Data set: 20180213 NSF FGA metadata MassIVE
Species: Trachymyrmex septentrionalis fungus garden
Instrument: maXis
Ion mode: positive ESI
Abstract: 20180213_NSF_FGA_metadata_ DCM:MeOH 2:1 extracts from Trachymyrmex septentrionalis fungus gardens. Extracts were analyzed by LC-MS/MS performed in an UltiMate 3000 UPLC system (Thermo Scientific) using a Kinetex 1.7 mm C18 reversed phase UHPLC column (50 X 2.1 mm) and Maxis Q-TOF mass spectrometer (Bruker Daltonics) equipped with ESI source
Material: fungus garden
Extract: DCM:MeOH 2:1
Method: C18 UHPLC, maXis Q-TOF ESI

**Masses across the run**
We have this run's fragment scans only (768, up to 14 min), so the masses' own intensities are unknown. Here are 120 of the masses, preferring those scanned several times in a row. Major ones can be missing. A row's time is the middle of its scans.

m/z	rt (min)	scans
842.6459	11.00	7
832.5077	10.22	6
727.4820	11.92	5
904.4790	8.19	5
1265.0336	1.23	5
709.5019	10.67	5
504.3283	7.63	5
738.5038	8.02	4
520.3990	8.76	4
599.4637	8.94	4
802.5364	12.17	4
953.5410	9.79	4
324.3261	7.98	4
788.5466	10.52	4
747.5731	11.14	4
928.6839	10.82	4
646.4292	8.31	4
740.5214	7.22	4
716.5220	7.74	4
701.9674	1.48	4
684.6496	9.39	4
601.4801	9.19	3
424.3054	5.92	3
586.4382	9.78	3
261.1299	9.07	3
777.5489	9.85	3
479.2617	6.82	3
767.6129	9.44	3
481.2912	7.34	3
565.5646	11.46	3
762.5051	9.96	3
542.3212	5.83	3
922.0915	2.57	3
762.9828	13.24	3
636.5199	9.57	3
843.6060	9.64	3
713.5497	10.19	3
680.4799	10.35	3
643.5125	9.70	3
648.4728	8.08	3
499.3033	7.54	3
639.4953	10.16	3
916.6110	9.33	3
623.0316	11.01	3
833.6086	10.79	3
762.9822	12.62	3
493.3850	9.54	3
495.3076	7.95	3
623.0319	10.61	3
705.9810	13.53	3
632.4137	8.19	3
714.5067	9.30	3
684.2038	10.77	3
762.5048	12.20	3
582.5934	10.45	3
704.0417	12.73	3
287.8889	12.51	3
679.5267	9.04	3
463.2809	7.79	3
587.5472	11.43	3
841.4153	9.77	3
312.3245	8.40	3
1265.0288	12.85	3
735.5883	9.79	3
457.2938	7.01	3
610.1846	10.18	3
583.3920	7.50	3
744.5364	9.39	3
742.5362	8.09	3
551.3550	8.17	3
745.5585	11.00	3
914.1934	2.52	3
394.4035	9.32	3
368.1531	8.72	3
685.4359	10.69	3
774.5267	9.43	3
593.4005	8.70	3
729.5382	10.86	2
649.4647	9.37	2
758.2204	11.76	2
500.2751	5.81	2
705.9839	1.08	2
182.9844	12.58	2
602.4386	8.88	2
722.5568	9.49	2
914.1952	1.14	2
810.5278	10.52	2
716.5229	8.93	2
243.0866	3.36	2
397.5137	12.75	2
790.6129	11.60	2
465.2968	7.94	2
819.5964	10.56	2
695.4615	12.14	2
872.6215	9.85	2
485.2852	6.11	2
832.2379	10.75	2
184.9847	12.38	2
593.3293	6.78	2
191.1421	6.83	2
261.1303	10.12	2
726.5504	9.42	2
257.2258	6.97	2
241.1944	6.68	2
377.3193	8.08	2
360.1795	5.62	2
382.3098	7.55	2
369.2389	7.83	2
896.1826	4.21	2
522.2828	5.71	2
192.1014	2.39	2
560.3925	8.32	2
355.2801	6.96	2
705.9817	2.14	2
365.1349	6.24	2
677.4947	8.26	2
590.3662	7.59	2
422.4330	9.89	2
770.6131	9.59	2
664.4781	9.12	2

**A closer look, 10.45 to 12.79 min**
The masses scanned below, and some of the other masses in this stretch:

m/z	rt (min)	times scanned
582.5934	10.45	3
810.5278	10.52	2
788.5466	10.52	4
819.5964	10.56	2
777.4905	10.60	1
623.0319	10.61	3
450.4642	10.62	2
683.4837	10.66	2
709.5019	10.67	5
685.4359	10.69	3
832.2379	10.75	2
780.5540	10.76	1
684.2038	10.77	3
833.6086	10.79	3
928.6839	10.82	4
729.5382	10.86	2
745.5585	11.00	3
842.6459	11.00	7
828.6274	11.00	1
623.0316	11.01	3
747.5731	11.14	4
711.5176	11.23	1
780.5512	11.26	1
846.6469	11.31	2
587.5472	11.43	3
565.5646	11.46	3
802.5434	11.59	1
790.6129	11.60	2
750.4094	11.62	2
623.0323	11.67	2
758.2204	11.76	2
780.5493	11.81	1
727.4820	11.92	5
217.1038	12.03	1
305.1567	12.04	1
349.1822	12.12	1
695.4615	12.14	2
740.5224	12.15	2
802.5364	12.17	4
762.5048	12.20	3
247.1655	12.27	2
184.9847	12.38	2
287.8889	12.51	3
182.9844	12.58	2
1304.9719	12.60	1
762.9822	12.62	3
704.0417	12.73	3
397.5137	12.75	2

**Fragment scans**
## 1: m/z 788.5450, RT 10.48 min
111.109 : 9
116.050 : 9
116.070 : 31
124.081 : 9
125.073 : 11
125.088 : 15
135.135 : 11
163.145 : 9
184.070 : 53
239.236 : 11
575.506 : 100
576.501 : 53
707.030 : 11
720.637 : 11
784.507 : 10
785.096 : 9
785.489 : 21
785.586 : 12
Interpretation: Likely the lipid PS 36:2 (C42H78NO10P, [M+H]+). Estimated probability 0.75.
Peak assignments: 116.050 = C8H6N+; 116.070 = C5H10NO2+; 239.236 = C16H31O+

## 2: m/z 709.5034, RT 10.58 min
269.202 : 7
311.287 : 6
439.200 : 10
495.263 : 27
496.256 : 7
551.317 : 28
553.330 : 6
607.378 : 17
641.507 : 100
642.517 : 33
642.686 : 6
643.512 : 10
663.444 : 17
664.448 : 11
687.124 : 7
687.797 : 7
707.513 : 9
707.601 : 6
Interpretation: Ion formula probably C37H74O10P+. This ion alone may not settle the call. Some main peaks are unassigned, so the spectrum may be mixed.

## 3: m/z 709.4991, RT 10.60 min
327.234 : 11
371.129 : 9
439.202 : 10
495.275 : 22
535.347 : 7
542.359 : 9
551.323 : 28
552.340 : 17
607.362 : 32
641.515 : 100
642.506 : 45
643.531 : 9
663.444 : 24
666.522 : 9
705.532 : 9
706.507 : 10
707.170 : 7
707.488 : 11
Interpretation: Ion formula probably C37H74O10P+. This ion alone may not settle the call.

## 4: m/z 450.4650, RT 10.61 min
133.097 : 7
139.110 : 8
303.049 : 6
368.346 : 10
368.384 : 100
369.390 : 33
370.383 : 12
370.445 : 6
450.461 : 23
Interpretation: Ion formula probably C30H60NO+. A better scan would help confirm this. Some main peaks are unassigned, so the spectrum may be mixed.

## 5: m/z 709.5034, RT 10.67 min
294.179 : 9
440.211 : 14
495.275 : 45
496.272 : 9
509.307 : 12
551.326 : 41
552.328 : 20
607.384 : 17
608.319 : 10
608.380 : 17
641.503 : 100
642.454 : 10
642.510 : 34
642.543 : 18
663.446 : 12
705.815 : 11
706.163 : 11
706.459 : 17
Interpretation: Ion formula probably C37H74O10P+. This ion alone may not settle the call. Some main peaks are unassigned, so the spectrum may be mixed.

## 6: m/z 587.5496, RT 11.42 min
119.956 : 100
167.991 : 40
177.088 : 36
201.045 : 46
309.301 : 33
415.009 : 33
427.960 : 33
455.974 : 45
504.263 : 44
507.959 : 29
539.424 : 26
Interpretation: Ion formula C36H72N2NaO2+; adduct and structure open. This ion alone may not settle the call.

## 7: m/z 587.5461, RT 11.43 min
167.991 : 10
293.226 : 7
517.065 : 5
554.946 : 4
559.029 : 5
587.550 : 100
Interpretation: Ion formula C36H72N2NaO2+; adduct and structure open. This ion alone may not settle the call.

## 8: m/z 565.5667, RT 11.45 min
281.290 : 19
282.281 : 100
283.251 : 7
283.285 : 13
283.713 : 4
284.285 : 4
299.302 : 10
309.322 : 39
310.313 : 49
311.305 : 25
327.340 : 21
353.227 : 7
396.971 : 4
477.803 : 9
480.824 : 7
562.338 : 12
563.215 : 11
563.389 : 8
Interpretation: Ion formula C36H73N2O2+; adduct and structure open. A better scan would help confirm this.

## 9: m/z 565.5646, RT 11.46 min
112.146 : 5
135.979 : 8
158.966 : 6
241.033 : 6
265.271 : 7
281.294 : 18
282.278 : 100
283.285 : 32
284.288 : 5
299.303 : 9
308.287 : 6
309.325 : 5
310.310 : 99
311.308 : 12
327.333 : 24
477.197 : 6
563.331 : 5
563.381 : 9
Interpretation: [M+H]+ of C36H72N2O2; probably N-[2-(hexadecanoylamino)ethyl]octadecanamide, CCCCCCCCCCCCCCCCCC(=O)NCCNC(=O)CCCCCCCCCCCCCCC or a near isomer. Estimated probability 0.72.
Peak assignments: 281.294 = C18H37N2+; 282.278 = C18H36NO+; 299.303 = C18H39N2O+; 309.325 = C20H41N2+; 310.310 = C20H40NO+

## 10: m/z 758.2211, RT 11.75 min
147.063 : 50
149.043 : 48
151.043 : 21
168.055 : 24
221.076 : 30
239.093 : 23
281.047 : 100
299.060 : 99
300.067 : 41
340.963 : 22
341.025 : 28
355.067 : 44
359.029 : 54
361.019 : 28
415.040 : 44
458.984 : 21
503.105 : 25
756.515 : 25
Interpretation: Likely siloxane background ion. A better scan would help confirm this. Estimated probability 0.93.

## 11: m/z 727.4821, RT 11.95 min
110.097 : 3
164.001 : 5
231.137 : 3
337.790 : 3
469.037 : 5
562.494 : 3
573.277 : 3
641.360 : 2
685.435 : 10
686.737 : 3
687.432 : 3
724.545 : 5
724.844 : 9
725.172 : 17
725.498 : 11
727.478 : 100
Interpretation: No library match. Formula: undetermined. Mass differences fit C3H6 to 685.435. Small ions: 110.097 C7H12N+.

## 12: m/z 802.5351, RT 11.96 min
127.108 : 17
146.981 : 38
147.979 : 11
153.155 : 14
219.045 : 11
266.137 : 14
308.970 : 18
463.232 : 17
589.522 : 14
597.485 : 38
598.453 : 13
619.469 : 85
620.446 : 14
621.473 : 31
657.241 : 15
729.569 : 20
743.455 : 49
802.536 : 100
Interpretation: Likely the lipid PC 38:8 (C46H76NO8P, [M+H]+).

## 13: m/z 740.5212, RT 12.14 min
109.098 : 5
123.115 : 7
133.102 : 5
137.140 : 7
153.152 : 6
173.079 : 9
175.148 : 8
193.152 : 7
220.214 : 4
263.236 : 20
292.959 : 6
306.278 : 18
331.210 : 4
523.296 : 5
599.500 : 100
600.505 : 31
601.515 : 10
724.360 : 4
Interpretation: PE 36:4, C41H74NO8P, [M+H]+; phosphatidylethanolamine by its class-specific fragments. Sum composition; the individual chains are not resolved.
Peak assignments: 123.115 = C9H15+; 133.102 = C10H13+; 173.079 = C8H13O4+; 175.148 = C13H19+; 263.236 = C18H31O+; 306.278 = C20H36NO+; 599.500 = C39H67O4+; 601.515 = C39H69O4+

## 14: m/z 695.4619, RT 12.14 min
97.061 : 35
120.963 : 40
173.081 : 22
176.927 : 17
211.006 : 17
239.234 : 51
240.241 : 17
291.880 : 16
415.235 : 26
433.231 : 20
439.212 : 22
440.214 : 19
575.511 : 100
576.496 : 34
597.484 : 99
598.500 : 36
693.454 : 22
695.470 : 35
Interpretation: Ion formula C37H69NaO8P+; adduct and structure open. A better scan would help confirm this. Some main peaks are unassigned, so the spectrum may be mixed.

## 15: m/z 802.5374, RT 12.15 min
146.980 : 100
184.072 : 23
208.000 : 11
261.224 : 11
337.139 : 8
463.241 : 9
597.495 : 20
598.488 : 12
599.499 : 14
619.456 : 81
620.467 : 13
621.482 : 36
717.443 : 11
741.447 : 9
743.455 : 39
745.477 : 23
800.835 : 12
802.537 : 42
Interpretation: Ion formula probably C46H77NO8P+. A better scan would help confirm this.

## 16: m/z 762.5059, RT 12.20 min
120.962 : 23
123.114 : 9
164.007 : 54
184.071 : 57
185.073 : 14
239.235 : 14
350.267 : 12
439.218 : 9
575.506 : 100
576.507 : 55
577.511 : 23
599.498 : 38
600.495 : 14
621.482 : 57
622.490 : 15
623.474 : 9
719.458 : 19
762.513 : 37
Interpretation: Appears at about the same time as scan 13, and together they fit one molecule, C41H74NO8P, as [M+H]+ there and [M+Na]+ here. The ion is then C41H74NNaO8P+.
Peak assignments: 164.007 = C2H8NNaO4P+; 239.235 = C16H31O+; 621.482 = C39H66NaO4+; 719.458 = C39H69NaO8P+ (loss of C2H5N)

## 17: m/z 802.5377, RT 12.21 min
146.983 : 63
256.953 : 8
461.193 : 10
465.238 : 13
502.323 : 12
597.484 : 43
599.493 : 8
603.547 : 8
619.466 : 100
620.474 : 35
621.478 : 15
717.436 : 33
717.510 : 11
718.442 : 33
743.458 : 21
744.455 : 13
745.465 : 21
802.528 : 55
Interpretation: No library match. Formula: undetermined.

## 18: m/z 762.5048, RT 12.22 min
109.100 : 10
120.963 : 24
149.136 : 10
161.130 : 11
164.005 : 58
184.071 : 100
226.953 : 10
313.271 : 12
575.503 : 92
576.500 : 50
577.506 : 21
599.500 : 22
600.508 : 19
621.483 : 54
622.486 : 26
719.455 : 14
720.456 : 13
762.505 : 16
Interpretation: Comes out with scan 13, and the two masses fit one molecule, C41H74NO8P, as [M+H]+ there and [M+Na]+ here. So this ion is probably C41H74NNaO8P+.
Peak assignments: 109.100 = C8H13+; 313.271 = C19H37O3+; 576.500 = C36H66NO4+; 621.483 = C39H66NaO4+; 719.455 = C39H69NaO8P+ (loss of C2H5N); 720.456 = C38H68NNaO8P+ (loss of C3H6); 762.505 = precursor

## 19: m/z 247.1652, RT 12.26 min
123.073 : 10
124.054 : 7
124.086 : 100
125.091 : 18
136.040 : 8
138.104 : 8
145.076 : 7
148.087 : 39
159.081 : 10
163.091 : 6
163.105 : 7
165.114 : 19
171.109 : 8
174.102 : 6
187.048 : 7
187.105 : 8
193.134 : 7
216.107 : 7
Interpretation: Ion formula probably C11H23N2O4+.

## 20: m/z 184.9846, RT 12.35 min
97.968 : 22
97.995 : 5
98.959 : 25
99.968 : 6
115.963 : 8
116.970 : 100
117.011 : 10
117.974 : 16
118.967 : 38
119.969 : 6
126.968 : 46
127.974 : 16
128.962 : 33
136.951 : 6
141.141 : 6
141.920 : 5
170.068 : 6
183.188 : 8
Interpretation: Likely inorganic or metal-containing ion. Estimated probability 0.80.

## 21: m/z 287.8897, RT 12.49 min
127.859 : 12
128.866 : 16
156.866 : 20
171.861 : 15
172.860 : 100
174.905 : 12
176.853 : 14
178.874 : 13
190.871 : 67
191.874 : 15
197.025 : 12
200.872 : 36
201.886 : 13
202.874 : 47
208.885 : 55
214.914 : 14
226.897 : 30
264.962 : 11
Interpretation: Ion formula probably C5H4BrClNO6+. Some main peaks are unassigned, so the spectrum may be mixed.

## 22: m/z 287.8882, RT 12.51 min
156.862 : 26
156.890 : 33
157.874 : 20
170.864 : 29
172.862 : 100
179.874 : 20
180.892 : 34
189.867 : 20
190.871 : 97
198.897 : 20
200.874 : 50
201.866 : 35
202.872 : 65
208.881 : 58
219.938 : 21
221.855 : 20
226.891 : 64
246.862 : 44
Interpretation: Ion formula probably C5H4BrN3NaOS2+. A better scan would help confirm this. Some main peaks are unassigned, so the spectrum may be mixed.

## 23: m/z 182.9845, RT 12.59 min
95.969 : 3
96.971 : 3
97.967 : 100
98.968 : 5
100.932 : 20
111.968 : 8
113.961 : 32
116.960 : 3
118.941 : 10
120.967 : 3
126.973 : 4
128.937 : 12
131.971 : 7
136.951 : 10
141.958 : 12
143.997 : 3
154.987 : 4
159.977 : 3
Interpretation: Likely inorganic or metal-containing ion. Estimated probability 0.80.

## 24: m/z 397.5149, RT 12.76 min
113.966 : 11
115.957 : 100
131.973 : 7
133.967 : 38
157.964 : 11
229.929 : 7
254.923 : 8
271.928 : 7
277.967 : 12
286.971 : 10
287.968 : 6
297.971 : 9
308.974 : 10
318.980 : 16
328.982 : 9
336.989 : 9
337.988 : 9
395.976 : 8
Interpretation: Likely inorganic or metal-containing ion. A better scan would help confirm this. Estimated probability 0.70.

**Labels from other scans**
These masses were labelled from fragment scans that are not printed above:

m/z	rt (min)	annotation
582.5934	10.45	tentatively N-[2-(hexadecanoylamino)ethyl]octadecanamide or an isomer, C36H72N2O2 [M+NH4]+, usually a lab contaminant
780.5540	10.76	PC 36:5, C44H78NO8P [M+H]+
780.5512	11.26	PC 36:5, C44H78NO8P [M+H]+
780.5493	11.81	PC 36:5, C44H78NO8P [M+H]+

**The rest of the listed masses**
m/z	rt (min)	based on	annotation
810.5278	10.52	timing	probably [M+Na]+ of the molecule that gives 788.5466 (likely PS 36:2)
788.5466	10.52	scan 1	likely PS 36:2, C42H78NO10P [M+H]+
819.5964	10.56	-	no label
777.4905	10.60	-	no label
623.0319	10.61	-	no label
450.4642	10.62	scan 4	tentatively C30H60NO+ (the spectrum may be mixed)
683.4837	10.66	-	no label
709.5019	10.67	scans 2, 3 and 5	tentatively C37H74O10P+ (the spectrum may be mixed)
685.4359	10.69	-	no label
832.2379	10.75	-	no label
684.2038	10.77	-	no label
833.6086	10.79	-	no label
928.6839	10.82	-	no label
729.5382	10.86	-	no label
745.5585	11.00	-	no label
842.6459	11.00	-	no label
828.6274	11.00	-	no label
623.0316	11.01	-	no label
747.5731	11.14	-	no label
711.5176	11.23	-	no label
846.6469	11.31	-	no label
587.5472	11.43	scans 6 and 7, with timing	probably [M+Na]+ of the molecule that gives 565.5646 (likely N-[2-(hexadecanoylamino)ethyl]octadecanamide or an isomer), usually a lab contaminant
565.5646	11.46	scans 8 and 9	likely N-[2-(hexadecanoylamino)ethyl]octadecanamide or an isomer, C36H72N2O2 [M+H]+, usually a lab contaminant
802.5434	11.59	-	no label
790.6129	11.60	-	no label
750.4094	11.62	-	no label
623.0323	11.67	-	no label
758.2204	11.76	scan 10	probably a siloxane background ion
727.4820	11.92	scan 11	no label
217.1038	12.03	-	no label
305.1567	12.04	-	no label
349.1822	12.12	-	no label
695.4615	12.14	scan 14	probably C37H69NaO8P+ (the spectrum may be mixed)
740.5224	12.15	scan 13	PE 36:4, C41H74NO8P [M+H]+
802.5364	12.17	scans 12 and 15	likely PC 38:8, C46H76NO8P [M+H]+
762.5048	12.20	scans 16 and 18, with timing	probably [M+Na]+ of the molecule that gives 740.5224 (PE 36:4)
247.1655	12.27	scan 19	tentatively C11H23N2O4+
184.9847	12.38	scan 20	probably an inorganic or metal-containing ion
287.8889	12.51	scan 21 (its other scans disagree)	tentatively C5H4BrClNO6+ (the spectrum may be mixed)
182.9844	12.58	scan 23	probably an inorganic or metal-containing ion
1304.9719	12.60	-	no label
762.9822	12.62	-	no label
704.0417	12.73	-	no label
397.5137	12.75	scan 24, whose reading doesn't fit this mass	no label

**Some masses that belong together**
- At 10.52 min, 2 masses probably come from one molecule, likely PS 36:2 (C42H78NO10P): 788.5466 [M+H]+ and 810.5278 [M+Na]+.
- At 11.46 min, 2 masses probably come from one molecule, likely N-[2-(hexadecanoylamino)ethyl]octadecanamide or an isomer (C36H72N2O2), usually a lab contaminant: 565.5646 [M+H]+ and 587.5472 [M+Na]+.
- At 12.15 min, 2 masses probably come from one molecule, PE 36:4 (C41H74NO8P): 740.5224 [M+H]+ and 762.5048 [M+Na]+.